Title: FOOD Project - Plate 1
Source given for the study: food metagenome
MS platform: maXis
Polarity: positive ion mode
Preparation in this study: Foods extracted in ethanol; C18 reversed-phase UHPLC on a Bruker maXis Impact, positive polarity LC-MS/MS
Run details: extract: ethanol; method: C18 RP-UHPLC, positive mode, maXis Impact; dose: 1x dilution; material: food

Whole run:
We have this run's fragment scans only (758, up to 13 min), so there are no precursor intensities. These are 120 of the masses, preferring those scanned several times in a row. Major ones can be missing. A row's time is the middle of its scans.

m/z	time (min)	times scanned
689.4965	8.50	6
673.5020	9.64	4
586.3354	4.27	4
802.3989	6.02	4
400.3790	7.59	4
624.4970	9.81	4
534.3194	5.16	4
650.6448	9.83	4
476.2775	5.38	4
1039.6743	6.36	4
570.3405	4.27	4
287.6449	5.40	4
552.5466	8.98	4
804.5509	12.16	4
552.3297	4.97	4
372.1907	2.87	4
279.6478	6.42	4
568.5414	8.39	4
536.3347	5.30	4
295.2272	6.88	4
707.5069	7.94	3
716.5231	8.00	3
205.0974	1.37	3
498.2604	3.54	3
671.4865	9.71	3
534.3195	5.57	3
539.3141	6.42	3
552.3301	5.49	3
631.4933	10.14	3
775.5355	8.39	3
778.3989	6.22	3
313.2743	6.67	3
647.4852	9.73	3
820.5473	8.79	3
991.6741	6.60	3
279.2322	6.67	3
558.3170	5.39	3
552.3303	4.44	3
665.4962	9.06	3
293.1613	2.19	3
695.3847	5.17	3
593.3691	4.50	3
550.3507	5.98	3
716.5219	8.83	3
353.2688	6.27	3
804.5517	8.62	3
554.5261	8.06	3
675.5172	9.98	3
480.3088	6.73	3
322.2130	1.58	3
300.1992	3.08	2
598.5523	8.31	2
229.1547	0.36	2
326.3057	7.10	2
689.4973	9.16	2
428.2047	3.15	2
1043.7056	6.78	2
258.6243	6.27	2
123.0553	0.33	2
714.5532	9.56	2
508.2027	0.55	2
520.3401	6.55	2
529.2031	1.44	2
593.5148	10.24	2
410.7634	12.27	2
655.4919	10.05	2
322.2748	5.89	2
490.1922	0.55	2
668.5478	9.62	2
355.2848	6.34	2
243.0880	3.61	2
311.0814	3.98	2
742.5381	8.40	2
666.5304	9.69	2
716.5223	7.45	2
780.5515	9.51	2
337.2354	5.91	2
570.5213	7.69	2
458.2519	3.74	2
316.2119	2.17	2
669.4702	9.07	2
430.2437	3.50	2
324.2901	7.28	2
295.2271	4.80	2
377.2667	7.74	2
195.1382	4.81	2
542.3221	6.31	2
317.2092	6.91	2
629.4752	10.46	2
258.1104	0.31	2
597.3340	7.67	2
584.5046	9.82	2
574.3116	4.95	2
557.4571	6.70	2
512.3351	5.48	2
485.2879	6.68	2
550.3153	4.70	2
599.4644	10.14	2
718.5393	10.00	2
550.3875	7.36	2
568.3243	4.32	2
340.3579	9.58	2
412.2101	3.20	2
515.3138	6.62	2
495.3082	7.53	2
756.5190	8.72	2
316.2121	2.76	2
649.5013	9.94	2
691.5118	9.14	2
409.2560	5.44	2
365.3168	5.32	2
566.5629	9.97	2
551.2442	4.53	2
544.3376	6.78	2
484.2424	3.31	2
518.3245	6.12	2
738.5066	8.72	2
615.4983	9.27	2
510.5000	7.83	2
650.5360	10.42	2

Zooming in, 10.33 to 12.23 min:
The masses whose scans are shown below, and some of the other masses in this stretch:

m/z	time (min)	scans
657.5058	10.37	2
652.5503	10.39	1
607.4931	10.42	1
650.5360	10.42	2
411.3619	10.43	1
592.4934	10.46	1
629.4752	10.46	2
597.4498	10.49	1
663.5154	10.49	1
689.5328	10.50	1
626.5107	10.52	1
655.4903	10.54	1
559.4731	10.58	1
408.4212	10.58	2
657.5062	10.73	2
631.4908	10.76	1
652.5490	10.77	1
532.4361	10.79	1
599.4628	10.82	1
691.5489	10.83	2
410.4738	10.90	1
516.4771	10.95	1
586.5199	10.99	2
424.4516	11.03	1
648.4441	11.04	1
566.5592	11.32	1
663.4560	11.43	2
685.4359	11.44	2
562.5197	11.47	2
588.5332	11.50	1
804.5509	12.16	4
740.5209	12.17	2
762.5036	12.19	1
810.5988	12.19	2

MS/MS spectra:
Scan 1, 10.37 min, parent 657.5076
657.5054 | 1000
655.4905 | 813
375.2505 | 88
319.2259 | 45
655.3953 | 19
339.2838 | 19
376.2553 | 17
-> Ion formula C39H70NaO6+; adduct and structure open.

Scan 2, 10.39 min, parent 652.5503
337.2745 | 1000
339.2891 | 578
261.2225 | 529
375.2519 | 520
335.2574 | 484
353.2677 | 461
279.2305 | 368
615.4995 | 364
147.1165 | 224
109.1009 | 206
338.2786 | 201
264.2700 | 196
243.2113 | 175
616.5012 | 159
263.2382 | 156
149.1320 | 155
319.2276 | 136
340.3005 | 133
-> Tentative composition C39H74NO6+.
Peak assignments:
- 353.2677 C21H37O4+
- 340.3005 C24H38N+
- 339.2891 C21H39O3+
- 337.2745 C21H37O3+
- 335.2574 C21H35O3+
- 319.2276 C20H31O3+
- 243.2113 C18H27+
- 149.1320 C11H17+
- 147.1165 C11H15+
- 109.1009 C8H13+

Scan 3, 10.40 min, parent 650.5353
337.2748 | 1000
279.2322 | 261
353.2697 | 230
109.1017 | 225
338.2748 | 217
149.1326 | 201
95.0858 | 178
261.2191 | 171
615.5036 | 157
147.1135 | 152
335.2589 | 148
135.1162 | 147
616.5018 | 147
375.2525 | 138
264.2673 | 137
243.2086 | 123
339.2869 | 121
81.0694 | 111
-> Likely formula C39H68O6 ([M+NH4]+, ion C39H72NO6+). Likely class: Glycerolipids.
Peak assignments:
- 353.2697 C21H37O4+
- 337.2748 C21H37O3+
- 335.2589 C21H35O3+
- 279.2322 C18H31O2+
- 149.1326 C11H17+
- 135.1162 C10H15+
- 109.1017 C8H13+
- 95.0858 C7H11+
- 81.0694 C6H9+

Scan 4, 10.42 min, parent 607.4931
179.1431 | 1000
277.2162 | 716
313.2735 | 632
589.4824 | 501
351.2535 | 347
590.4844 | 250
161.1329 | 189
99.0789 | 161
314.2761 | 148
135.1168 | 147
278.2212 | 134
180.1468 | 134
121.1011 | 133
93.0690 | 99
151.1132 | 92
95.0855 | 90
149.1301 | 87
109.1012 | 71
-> Tentative composition C37H67O6+.
Peak assignments:
- 589.4824 C37H65O5+ loss of H2O
- 351.2535 C21H35O4+
- 313.2735 C19H37O3+
- 277.2162 C18H29O2+
- 179.1431 C12H19O+
- 161.1329 C12H17+
- 135.1168 C10H15+
- 121.1011 C9H13+
- 109.1012 C8H13+
- 95.0855 C7H11+
- 93.0690 C7H9+

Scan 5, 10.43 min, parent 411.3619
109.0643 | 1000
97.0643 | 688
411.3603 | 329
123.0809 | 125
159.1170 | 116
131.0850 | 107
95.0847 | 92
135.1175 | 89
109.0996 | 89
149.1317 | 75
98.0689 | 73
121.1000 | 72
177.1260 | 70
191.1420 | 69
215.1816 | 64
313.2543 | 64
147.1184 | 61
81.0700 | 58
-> Likely formula C29H46O ([M+H]+, ion C29H47O+). Likely class: Steroids and steroid derivatives.
Peak assignments:
- 411.3603 C29H47O+ (precursor)
- 159.1170 C12H15+
- 149.1317 C11H17+
- 135.1175 C10H15+
- 131.0850 C10H11+
- 123.0809 C8H11O+
- 109.0643 C7H9O+
- 97.0643 C6H9O+
- 95.0847 C7H11+
- 81.0700 C6H9+
Ranked candidates for C29H46O [M+H]+:
- Stigmasta-4,22-dien-3-one, CCC(C=CC(C)C1CCC2C3CCC4=CC(=O)CCC4(C)C3CCC12C)C(C)C, p=0.21
- C=C(CCC(C)C1CCC2C3CCC4=CC(=O)CCC4(C)C3CCC12C)C(C)CC, p=0.03
- not listed, p=0.76

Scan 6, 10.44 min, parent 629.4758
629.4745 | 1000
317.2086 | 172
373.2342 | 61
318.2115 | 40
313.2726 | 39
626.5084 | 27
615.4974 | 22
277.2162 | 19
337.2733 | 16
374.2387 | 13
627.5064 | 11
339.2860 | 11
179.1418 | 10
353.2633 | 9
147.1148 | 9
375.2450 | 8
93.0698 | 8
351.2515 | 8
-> Tentative composition C37H66NaO6+.
Peak assignments:
- 629.4745 C37H66NaO6+ (precursor)
- 373.2342 C21H34NaO4+
- 351.2515 C19H36NaO4+
- 339.2860 C19H40NaO3+
- 337.2733 C21H37O3+
- 317.2086 C18H30NaO3+
- 277.2162 C18H29O2+
- 93.0698 C7H9+

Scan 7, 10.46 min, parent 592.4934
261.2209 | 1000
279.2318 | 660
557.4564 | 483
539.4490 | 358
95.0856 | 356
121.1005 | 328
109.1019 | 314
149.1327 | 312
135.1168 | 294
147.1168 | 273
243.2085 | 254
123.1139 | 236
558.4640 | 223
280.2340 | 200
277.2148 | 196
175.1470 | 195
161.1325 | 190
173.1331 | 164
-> Tentative composition C36H66NO5+.
Peak assignments:
- 558.4640 C36H62O4+•
- 557.4564 C36H61O4+ loss of H2O + NH3
- 279.2318 C18H31O2+
- 261.2209 C18H29O+
- 173.1331 C13H17+
- 161.1325 C12H17+
- 149.1327 C11H17+
- 147.1168 C11H15+
- 135.1168 C10H15+
- 121.1005 C9H13+
- 109.1019 C8H13+
- 95.0856 C7H11+

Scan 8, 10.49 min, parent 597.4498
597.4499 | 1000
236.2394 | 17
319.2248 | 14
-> Tentative composition C36H62NaO5+. This ion alone may not settle the call.

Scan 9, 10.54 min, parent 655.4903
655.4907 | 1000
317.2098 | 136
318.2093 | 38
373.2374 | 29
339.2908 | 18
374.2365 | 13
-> Tentative composition C39H68NaO6+.
Peak assignments:
- 655.4907 C39H68NaO6+ (precursor)
- 373.2374 C23H33O4+
- 339.2908 C21H39O3+
- 317.2098 C18H30NaO3+

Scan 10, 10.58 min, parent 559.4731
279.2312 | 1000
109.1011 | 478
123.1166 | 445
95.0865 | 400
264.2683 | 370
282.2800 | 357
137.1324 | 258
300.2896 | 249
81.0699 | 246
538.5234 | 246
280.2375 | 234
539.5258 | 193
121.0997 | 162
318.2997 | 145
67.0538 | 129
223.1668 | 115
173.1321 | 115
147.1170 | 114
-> Small ions: 173.1321 C13H17+, 147.1170 C11H15+, 137.1324 C10H17+, 123.1166 C9H15+, 109.1011 C8H13+, 81.0699 C6H9+, 67.0538 C5H7+.

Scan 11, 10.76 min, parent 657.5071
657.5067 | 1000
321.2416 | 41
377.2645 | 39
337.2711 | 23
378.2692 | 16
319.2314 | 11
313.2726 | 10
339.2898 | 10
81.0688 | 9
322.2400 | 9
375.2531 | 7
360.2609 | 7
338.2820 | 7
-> Likely formula C39H70O6 ([M+Na]+, ion C39H70NaO6+).

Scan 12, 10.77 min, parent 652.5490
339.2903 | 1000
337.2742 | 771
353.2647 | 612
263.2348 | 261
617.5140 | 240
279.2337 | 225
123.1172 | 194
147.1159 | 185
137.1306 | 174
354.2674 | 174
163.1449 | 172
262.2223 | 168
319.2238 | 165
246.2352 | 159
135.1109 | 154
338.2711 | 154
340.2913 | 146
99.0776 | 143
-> Elutes with scan 11, and together they fit one molecule, C39H70O6, as [M+Na]+ there and [M+NH4]+ here. That would make the ion C39H74NO6+.
Peak assignments:
- 617.5140 C39H69O5+ loss of H2O + NH3
- 339.2903 C21H39O3+
- 337.2742 C21H37O3+
- 246.2352 C18H30+•
- 147.1159 C11H15+
- 123.1172 C9H15+

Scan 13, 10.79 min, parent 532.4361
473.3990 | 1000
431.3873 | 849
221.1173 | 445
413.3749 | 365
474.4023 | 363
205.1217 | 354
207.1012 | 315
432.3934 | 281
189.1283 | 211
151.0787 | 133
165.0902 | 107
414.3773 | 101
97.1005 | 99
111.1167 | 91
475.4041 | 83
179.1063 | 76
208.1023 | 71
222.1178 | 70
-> [M+NH4]+ of C33H54O4; a weak lead is CC(=O)Oc1c(C)c(C)c(OC(C)=O)c(CC=C(C)CCCC(C)CCCC(C)CCCC(C)C)c1C or something close to it.
Peak assignments:
- 473.3990 C31H53O3+ loss of C2H5NO
- 431.3873 C29H51O2+ loss of C4H7NO2
- 221.1173 C13H17O3+
- 207.1012 C12H15O3+
- 205.1217 C13H17O2+
- 189.1283 C13H17O+
- 179.1063 C11H15O2+
- 165.0902 C10H13O2+
- 111.1167 C8H15+
- 97.1005 C7H13+

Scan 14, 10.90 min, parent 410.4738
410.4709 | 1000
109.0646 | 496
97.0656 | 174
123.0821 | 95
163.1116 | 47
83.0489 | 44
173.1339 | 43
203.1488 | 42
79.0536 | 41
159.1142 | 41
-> Small ions: 163.1116 C11H15O+, 109.0646 C7H9O+, 83.0489 C5H7O+.

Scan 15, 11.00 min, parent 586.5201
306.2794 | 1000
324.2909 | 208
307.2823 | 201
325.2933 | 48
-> Likely formula C38H67NO3 ([M+H]+, ion C38H68NO3+). Likely class: Fatty Acyls.
Peak assignments:
- 324.2909 C20H38NO2+
- 306.2794 C20H36NO+
Ranked candidates for C38H67NO3 [M+H]+:
- CCCCCC=CCC=CCCCCCCCC(=O)NCCOC(=O)CCCCCCCC=CCC=CCCCCC (in silico), p=0.17
- CCCCCC=CCC=CCCCCCCCC(=O)N(CCO)C(=O)CCCCCCCC=CCC=CCCCCC, p=0.14
- not listed, p=0.69

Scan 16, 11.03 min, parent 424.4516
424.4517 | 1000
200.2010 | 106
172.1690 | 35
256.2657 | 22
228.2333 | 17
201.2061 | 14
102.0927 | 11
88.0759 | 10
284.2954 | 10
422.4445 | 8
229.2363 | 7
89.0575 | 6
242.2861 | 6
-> Likely formula C28H57NO ([M+H]+, ion C28H58NO+). Likely class: Fatty Acyls.
Peak assignments:
- 284.2954 C18H38NO+ loss of C10H20
- 228.2333 C14H30NO+ loss of C14H28
- 200.2010 C12H26NO+
- 172.1690 C10H22NO+
- 88.0759 C4H10NO+
Ranked candidates for C28H57NO [M+H]+:
- N-hexadecyldodecanamide, CCCCCCCCCCCCCCCCNC(=O)CCCCCCCCCCC, p=0.46
- N-dodecylhexadecanamide, CCCCCCCCCCCCCCCC(=O)NCCCCCCCCCCCC, p=0.14
- N-octadecyldecanamide, CCCCCCCCCCCCCCCCCCNC(=O)CCCCCCCCC, p=0.07
- N-octylicosanamide, CCCCCCCCCCCCCCCCCCCC(=O)NCCCCCCCC, p=0.04
- N-tetradecyltetradecanamide, CCCCCCCCCCCCCCNC(=O)CCCCCCCCCCCCC, p=0.03
- not listed, p=0.26

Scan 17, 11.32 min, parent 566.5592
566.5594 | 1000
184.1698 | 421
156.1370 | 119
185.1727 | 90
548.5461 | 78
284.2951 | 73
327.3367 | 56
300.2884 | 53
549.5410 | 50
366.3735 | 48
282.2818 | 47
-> Likely formula C35H71N3O2 ([M+H]+, ion C35H72N3O2+). Likely class: Fatty Acyls.
Peak assignments:
- 566.5594 C35H72N3O2+ (precursor)
- 366.3735 C24H48NO+
- 327.3367 C20H43N2O+
- 284.2951 C18H38NO+
- 184.1698 C11H22NO+
Ranked candidates for C35H71N3O2 [M+H]+:
- CCCCCCCCCCCCCCCCCCCC(=O)NCCCCNCCCNC(=O)CCCCCCC (in silico), p=0.14
- not listed, p=0.86

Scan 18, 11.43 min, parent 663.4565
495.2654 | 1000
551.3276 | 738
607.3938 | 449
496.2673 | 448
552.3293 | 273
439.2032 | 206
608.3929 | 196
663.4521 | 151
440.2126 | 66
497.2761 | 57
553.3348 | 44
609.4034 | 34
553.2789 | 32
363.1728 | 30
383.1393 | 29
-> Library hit: Tris(2,4-di-tert-butylphenyl)phosphate; C42H63O4P; [M+H]+; CC(C)(C)c1ccc(OP(=O)(Oc2ccc(C(C)(C)C)cc2C(C)(C)C)Oc2ccc(C(C)(C)C)cc2C(C)(C)C)c(C(C)(C)C)c1. Belongs to Organic phosphoric acids and derivatives.
Peak assignments:
- 663.4521 C42H64O4P+ (precursor)
- 551.3276 C34H48O4P+ loss of C8H16
- 495.2654 C30H40O4P+ loss of C12H24
- 439.2032 C26H32O4P+

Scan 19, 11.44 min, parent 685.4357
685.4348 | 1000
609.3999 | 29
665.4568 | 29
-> Comes out with scan 18, and the two masses fit one molecule, C42H63O4P, as [M+H]+ there and [M+Na]+ here. The ion is then C42H63NaO4P+.

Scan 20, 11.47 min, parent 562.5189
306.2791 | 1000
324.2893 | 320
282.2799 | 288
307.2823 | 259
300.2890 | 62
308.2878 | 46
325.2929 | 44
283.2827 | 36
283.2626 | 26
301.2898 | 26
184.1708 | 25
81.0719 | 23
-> Likely formula C36H67NO3 ([M+H]+, ion C36H68NO3+).
Peak assignments:
- 324.2893 C20H38NO2+
- 306.2791 C20H36NO+
- 300.2890 C18H38NO2+
- 282.2799 C18H36NO+
Ranked candidates for C36H67NO3 [M+H]+:
- CCCCCC=CCC=CCCCCCCCC(=O)NCCOC(=O)CCCCCCCCCCCCCCC (in silico), p=0.15
- 2-(hexadecanoylamino)ethyl (9Z,12Z)-octadeca-9,12-dienoate, CCCCCC=CCC=CCCCCCCCC(=O)OCCNC(=O)CCCCCCCCCCCCCCC, p=0.03
- not listed, p=0.82

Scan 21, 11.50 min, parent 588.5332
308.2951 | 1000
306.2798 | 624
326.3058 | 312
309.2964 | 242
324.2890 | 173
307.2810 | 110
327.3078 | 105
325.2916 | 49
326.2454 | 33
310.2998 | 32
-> Likely formula C38H69NO3 ([M+H]+, ion C38H70NO3+).
Peak assignments:
- 326.3058 C20H40NO2+
- 324.2890 C20H38NO2+
- 308.2951 C20H38NO+
- 306.2798 C20H36NO+
Ranked candidates for C38H69NO3 [M+H]+:
- CCCCCC=CCC=CCCCCCCCC(=O)NCCOC(=O)CCCCCCCC=CCCCCCCCC (in silico), p=0.14
- not listed, p=0.86

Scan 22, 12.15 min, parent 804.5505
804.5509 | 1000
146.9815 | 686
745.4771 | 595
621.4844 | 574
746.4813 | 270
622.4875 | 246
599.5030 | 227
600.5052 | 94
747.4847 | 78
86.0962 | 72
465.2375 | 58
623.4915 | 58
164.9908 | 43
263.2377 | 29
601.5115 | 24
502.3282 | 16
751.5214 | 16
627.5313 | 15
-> Likely formula C44H80NO8P ([M+Na]+, ion C44H80NNaO8P+). Likely class: Glycerophospholipids.
Peak assignments:
- 804.5509 C44H80NNaO8P+ (precursor)
- 745.4771 C41H71NaO8P+ loss of C3H9N
- 465.2375 C23H39NaO6P+
- 263.2377 C18H31O+
- 146.9815 C2H5NaO4P+
- 86.0962 C5H12N+

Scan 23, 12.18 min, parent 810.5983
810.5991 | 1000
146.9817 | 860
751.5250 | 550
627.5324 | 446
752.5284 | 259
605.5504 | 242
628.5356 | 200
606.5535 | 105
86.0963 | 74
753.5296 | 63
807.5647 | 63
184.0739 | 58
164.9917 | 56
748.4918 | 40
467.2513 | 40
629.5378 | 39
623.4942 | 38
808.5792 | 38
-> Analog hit: PC 34:1 | [M+Na]+ | delta +28.0313 | +C2H4. So [M+Na]+ of C44H86NO8P. Most simply C2H4 more (chain two carbons longer, or two methyls), position undetermined. The link is tentative.
Peak assignments:
- 810.5991 C44H86NNaO8P+ (precursor)
- 751.5250 C41H77NaO8P+ loss of C3H9N
- 627.5324 C39H72NaO4+ loss of C5H14NO4P
- 146.9817 C2H5NaO4P+
- 86.0963 C5H12N+

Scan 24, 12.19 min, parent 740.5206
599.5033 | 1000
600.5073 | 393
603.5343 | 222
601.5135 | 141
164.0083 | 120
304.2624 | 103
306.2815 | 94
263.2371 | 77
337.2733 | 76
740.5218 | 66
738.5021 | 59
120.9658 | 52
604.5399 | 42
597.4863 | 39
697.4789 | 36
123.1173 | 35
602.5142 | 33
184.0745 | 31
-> Fragments are those of a phosphatidylethanolamine. Mass fits PE 36:4, C41H74NO8P, as [M+H]+.
Peak assignments:
- 740.5218 C41H75NO8P+ (precursor)
- 603.5343 C39H71O4+ loss of C2H4NO4P
- 599.5033 C39H67O4+ loss of C2H8NO4P
- 337.2733 C21H37O3+
- 263.2371 C18H31O+

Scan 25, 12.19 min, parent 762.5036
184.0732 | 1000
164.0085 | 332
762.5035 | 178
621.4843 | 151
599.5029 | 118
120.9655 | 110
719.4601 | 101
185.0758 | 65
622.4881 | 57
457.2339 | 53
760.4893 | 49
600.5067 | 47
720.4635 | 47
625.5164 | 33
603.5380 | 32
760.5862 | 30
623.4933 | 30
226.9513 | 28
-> Comes out with scan 24, and together they fit one molecule, C41H74NO8P, as [M+H]+ there and [M+Na]+ here. So this ion is probably C41H74NNaO8P+.
Peak assignments:
- 762.5035 C41H74NNaO8P+ (precursor)
- 719.4601 C39H69NaO8P+ loss of C2H5N
- 621.4843 C39H66NaO4+ loss of C2H8NO4P
- 164.0085 C2H8NNaO4P+

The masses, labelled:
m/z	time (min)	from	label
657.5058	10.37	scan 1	probably C39H70NaO6+
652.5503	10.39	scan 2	tentatively C39H74NO6+
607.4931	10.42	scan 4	tentatively C37H67O6+
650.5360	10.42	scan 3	probably C39H68O6 [M+NH4]+
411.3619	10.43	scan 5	probably C29H46O [M+H]+
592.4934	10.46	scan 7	tentatively C36H66NO5+
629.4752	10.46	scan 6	tentatively C37H66NaO6+
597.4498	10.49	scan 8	tentatively C36H62NaO5+
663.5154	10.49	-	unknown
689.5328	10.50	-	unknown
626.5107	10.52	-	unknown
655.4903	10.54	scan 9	tentatively C39H68NaO6+
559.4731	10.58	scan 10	unknown
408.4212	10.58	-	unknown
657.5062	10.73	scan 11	probably C39H70O6 [M+Na]+
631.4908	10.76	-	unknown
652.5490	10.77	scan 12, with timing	probably [M+NH4]+ of the molecule that gives 657.5062 (C39H70O6)
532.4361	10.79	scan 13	tentatively CC(=O)Oc1c(C)c(C)c(OC(C)=O)c(CC=C(C)CCCC(C)CCCC(C)CCCC(C)C)c1C or an isomer, C33H54O4 [M+NH4]+
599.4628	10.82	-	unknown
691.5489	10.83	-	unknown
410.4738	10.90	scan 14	unknown
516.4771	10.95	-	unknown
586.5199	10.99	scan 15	probably C38H67NO3 [M+H]+
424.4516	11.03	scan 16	probably C28H57NO [M+H]+
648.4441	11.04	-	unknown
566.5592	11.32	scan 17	probably C35H71N3O2 [M+H]+
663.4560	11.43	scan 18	putatively Tris(2,4-di-tert-butylphenyl)phosphate, C42H63O4P [M+H]+, usually a lab contaminant
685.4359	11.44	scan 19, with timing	probably [M+Na]+ of the molecule that gives 663.4560 (putatively Tris(2,4-di-tert-butylphenyl)phosphate), usually a lab contaminant
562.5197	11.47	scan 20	probably C36H67NO3 [M+H]+
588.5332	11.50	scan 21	probably C38H69NO3 [M+H]+
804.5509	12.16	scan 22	probably C44H80NO8P [M+Na]+
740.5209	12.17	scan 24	PE 36:4, C41H74NO8P [M+H]+
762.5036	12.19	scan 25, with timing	probably [M+Na]+ of the molecule that gives 740.5209 (PE 36:4)
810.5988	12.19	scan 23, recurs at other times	probably C44H86NO8P [M+Na]+ (perhaps background, or a peak's tail)

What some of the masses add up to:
- At 10.73 min, 2 masses probably come from one molecule, C39H70O6: 657.5062 [M+Na]+ and 652.5490 [M+NH4]+.
- At 11.43 min, 2 masses probably come from one molecule, putatively Tris(2,4-di-tert-butylphenyl)phosphate (C42H63O4P), usually a lab contaminant: 663.4560 [M+H]+ and 685.4359 [M+Na]+.
- At 12.17 min, 2 masses probably come from one molecule, PE 36:4 (C41H74NO8P): 740.5209 [M+H]+ and 762.5036 [M+Na]+.